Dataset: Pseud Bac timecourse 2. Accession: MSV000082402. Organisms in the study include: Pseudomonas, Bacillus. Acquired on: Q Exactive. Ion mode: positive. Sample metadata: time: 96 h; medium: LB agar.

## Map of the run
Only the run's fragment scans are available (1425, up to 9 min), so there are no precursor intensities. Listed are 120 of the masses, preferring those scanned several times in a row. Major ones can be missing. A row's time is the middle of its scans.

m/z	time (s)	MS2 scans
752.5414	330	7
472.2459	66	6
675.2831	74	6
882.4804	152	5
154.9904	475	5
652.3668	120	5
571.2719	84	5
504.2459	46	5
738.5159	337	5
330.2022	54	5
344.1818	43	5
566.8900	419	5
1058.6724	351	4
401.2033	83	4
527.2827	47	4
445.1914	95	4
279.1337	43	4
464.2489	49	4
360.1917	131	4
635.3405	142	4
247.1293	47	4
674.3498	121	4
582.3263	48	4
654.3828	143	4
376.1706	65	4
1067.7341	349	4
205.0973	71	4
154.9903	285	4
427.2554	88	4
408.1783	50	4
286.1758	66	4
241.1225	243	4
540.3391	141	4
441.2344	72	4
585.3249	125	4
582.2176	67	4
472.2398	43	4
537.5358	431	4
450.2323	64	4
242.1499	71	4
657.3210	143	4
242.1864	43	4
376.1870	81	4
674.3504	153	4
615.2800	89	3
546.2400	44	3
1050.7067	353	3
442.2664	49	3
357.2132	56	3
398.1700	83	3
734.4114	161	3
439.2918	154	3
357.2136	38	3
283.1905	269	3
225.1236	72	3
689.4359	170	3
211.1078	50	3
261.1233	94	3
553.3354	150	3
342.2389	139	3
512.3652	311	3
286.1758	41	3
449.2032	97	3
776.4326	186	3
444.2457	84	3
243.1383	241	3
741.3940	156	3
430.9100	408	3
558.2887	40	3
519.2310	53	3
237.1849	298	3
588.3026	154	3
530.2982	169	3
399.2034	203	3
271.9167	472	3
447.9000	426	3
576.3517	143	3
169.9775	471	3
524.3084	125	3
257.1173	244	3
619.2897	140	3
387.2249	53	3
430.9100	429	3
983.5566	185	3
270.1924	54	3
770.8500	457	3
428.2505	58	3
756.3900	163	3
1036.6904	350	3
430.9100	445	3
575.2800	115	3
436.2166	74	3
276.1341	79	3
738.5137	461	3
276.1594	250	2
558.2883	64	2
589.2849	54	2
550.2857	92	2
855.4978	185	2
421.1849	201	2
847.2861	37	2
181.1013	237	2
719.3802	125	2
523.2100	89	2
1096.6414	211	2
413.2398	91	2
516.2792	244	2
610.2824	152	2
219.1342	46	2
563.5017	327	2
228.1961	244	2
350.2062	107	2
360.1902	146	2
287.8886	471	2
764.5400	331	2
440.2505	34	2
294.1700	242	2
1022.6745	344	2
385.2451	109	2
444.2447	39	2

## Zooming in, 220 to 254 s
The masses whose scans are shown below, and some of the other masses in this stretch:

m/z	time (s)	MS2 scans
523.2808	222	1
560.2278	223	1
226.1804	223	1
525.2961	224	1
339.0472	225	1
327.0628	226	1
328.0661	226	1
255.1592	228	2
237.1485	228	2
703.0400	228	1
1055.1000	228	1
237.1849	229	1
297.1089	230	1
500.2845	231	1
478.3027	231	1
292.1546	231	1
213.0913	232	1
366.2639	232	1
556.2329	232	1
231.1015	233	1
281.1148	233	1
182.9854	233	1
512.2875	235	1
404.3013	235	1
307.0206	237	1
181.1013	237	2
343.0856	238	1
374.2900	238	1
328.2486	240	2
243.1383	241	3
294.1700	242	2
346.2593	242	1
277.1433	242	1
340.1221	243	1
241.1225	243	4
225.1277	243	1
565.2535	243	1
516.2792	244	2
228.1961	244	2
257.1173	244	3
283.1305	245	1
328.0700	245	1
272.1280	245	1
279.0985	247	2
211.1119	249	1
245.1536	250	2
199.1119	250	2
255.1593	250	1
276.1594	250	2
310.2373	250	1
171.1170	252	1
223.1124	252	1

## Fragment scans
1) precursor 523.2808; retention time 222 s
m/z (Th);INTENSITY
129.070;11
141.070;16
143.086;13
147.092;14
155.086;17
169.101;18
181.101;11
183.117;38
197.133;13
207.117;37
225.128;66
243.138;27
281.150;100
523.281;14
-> By mass alone: 169.101 C13H13+, 155.086 C12H11+, 147.092 C9H11N2+, 143.086 C11H11+, 141.070 C11H9+. Ranked ion formulas (unconfirmed): C30H39N2O6+ 0.49.

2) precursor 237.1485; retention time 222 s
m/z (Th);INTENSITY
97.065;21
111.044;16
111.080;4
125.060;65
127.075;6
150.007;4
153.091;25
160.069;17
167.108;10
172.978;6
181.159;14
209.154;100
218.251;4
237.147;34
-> Ion formula C14H21O3+; adduct and structure open.

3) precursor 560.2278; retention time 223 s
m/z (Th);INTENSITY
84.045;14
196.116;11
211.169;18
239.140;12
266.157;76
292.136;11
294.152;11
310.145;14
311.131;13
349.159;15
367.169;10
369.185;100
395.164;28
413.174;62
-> Ion formula probably C24H38N3O10S+.

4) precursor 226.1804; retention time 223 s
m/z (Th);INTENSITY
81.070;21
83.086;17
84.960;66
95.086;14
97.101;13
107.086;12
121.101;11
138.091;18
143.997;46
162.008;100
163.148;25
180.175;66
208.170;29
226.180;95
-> Neutral losses: H2O to 208.170, CH2O2 to 180.175. Ion formula probably C13H24NO2+.

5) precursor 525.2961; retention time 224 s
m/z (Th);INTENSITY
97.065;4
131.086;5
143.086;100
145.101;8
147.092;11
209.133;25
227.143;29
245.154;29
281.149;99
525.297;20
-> Ion formula probably C30H41N2O6+.

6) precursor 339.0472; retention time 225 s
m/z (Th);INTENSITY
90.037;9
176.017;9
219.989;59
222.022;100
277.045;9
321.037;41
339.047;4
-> Neutral losses: H2O to 321.037. Ion formula probably C14H15N2O4S2+.

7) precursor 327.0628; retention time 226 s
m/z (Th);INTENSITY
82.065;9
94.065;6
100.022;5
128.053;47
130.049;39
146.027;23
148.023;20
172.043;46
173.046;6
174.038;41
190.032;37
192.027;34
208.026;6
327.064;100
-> By mass alone: 94.065 C6H8N+, 82.065 C5H8N+.

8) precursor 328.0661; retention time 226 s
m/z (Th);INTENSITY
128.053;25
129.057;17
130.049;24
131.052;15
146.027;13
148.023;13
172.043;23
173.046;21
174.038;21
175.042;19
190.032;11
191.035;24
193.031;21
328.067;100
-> Not annotated.

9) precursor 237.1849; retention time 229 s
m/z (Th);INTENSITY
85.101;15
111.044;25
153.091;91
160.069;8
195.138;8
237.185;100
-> Likely CCCCCCc1c(O)cc(CCC)cc1O or a close isomer (C15H24O2, [M+H]+).
Chance of each structure for C15H24O2 [M+H]+: CCCCCCc1c(O)cc(CCC)cc1O (0.45); not listed (0.55)

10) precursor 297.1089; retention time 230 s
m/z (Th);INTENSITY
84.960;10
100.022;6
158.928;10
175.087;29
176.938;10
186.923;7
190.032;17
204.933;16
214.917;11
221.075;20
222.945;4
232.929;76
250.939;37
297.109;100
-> Ion formula probably C16H18NaO4+. This ion alone may not settle the call. Some main peaks are unassigned, so the spectrum may be mixed.

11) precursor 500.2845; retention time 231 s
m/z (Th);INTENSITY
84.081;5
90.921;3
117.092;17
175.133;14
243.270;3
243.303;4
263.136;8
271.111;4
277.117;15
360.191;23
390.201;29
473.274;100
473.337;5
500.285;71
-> Best formula C24H36F3N5O3 as [M+H]+; not identified further.

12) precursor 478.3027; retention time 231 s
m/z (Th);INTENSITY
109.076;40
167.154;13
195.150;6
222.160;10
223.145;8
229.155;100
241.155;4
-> By mass alone: 167.154 C10H19N2+, 109.076 C6H9N2+. Ranked ion formulas (unconfirmed): C24H40N5O5+ 0.22.

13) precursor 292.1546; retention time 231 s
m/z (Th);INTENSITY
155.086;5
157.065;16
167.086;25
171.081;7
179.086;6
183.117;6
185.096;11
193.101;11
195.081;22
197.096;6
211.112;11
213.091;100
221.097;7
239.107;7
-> Ion formula C16H22NO4+; adduct and structure open.

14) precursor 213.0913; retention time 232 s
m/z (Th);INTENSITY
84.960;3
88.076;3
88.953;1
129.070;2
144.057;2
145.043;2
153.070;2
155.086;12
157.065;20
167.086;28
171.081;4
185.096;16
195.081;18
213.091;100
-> Ion formula C14H13O2+; adduct and structure open.

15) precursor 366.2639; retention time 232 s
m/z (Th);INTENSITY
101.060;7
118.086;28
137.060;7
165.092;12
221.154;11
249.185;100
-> Ion formula C21H36NO4+; adduct and structure open.

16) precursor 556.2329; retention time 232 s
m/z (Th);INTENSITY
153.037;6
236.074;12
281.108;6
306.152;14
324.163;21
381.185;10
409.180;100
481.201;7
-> Ion formula probably C25H38N3O9S+.

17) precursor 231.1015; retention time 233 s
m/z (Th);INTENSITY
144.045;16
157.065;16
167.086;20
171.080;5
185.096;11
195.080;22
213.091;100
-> Ion formula C14H15O3+; adduct and structure open.

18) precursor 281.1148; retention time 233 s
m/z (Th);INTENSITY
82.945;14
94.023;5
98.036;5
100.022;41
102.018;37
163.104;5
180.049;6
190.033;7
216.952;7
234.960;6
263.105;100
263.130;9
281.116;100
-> Neutral losses: H2O to 263.105. Ion formula probably C16H18NaO3+. This ion alone may not settle the call.

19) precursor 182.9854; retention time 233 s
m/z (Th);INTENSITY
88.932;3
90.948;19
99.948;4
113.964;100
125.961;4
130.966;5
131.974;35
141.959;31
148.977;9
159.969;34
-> Reads as inorganic or metal-containing ion.

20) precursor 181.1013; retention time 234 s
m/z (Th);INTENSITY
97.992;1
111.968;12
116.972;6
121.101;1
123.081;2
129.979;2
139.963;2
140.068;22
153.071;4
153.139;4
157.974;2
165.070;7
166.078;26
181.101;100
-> Neutral losses: C2H4 to 153.071. Ion formula probably C14H13+.

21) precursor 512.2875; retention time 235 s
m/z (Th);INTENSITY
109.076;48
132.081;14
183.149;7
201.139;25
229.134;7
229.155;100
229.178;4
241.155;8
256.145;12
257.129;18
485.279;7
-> Likely formula C27H37N5O5 ([M+H]+, ion C27H38N5O5+).

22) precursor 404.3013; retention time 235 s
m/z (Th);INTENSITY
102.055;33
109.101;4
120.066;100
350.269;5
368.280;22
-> Likely formula C21H41NO6 ([M+H]+, ion C21H42NO6+).

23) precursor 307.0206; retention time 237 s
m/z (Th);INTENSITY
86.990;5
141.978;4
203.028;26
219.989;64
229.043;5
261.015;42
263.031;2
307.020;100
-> Neutral losses: CH2O2 to 261.015. Tentatively O=C(O)C1CSC(c2csc(-c3ccccc3O)n2)=N1 (C13H10N2O3S2, [M+H]+).
Chance of each structure for C13H10N2O3S2 [M+H]+: O=C(O)C1CSC(c2csc(-c3ccccc3O)n2)=N1 (0.55); C=COc1ccc2nc(C3=NC(C(=O)O)CS3)sc2c1 (0.06); O=C(O)C1CSC(C=Cc2nc3ccc(O)cc3s2)=N1 (0.03); not listed (0.36)

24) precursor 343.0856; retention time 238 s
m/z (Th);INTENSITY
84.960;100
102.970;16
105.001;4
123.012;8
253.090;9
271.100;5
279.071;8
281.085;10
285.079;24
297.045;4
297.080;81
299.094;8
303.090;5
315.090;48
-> Likely calcium adduct ion: CaC17H19O5+.

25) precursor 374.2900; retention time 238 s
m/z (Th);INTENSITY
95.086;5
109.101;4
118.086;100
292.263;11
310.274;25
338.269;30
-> Likely formula C20H39NO5 ([M+H]+, ion C20H40NO5+).

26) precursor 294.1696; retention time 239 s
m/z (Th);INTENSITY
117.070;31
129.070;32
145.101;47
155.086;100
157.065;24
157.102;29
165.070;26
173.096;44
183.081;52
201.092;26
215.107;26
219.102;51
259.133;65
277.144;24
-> Ion formula C16H24NO4+; adduct and structure open.

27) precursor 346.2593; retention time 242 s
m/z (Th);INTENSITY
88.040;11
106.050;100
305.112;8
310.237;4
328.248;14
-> Likely formula C18H35NO5 ([M+H]+, ion C18H36NO5+).

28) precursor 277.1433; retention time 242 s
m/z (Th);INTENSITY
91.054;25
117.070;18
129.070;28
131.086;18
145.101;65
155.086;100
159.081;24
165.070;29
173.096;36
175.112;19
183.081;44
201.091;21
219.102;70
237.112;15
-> Ion formula C16H21O4+; adduct and structure open.

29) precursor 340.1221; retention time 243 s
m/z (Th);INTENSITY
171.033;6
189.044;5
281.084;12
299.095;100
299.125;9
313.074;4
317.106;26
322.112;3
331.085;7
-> Ranked ion formulas (unconfirmed): C16H22NO5S+ 0.54. If right, neutral C16H21NO5S, [M+H]+.

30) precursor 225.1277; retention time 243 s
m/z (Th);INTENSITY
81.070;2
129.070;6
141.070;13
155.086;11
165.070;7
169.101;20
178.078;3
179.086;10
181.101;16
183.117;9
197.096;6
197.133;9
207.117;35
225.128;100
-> Ion formula C16H17O+; adduct and structure open.

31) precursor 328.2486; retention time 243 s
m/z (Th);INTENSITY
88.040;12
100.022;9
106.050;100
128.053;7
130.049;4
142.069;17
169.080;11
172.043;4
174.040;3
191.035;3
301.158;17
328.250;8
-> Appears at about the same time as scan 27, and together they fit one molecule, C18H35NO5, as [M+H]+ there and [M+H-H2O]+ here. That would make the ion C18H34NO4+.

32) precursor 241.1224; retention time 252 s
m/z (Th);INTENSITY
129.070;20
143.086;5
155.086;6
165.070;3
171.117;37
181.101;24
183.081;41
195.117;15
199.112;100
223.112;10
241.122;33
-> Ion formula C16H17O2+; adduct and structure open.

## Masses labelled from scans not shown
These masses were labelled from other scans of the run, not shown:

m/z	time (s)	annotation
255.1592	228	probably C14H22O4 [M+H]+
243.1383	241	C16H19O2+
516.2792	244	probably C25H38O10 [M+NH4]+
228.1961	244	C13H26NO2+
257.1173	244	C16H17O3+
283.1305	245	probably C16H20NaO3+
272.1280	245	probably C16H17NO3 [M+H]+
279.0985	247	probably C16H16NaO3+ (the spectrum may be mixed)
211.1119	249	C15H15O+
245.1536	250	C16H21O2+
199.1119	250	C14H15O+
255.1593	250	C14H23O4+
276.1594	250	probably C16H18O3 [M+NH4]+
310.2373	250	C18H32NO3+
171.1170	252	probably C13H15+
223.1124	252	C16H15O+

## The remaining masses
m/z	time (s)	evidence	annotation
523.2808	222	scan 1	unassigned
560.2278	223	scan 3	tentatively C24H38N3O10S+
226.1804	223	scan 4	tentatively C13H24NO2+
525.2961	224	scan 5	tentatively C30H41N2O6+
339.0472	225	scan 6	tentatively C14H15N2O4S2+
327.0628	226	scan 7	unassigned
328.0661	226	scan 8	unassigned
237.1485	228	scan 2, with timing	probably [M+H-H2O]+ of the molecule that gives 255.1592 (C14H22O4)
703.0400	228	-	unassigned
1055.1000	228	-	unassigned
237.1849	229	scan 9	likely CCCCCCc1c(O)cc(CCC)cc1O or an isomer, C15H24O2 [M+H]+
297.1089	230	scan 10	tentatively C16H18NaO4+ (the spectrum may be mixed)
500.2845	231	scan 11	probably C24H36F3N5O3 [M+H]+
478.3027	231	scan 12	unassigned
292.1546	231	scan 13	C16H22NO4+
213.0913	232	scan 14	C14H13O2+
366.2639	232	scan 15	C21H36NO4+
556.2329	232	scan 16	tentatively C25H38N3O9S+
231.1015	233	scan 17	C14H15O3+
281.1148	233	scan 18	tentatively C16H18NaO3+
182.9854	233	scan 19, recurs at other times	probably an inorganic or metal-containing ion (perhaps background, or a peak's tail)
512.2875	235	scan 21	probably C27H37N5O5 [M+H]+
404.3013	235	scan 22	probably C21H41NO6 [M+H]+
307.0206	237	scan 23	tentatively O=C(O)C1CSC(c2csc(-c3ccccc3O)n2)=N1, C13H10N2O3S2 [M+H]+
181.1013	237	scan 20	tentatively C14H13+
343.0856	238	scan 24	probably a calcium adduct ion
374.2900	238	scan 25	probably C20H39NO5 [M+H]+
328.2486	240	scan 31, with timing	probably [M+H-H2O]+ of the molecule that gives 346.2593 (C18H35NO5)
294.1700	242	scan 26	C16H24NO4+
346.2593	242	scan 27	probably C18H35NO5 [M+H]+
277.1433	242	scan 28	C16H21O4+
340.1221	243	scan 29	unassigned
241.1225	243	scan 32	C16H17O2+
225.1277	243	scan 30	C16H17O+
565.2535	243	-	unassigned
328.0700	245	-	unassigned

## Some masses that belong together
- At 228 s, 2 masses probably come from one molecule, C14H22O4: 255.1592 [M+H]+ and 237.1485 [M+H-H2O]+.
- At 242 s, 2 masses probably come from one molecule, C18H35NO5: 346.2593 [M+H]+ and 328.2486 [M+H-H2O]+.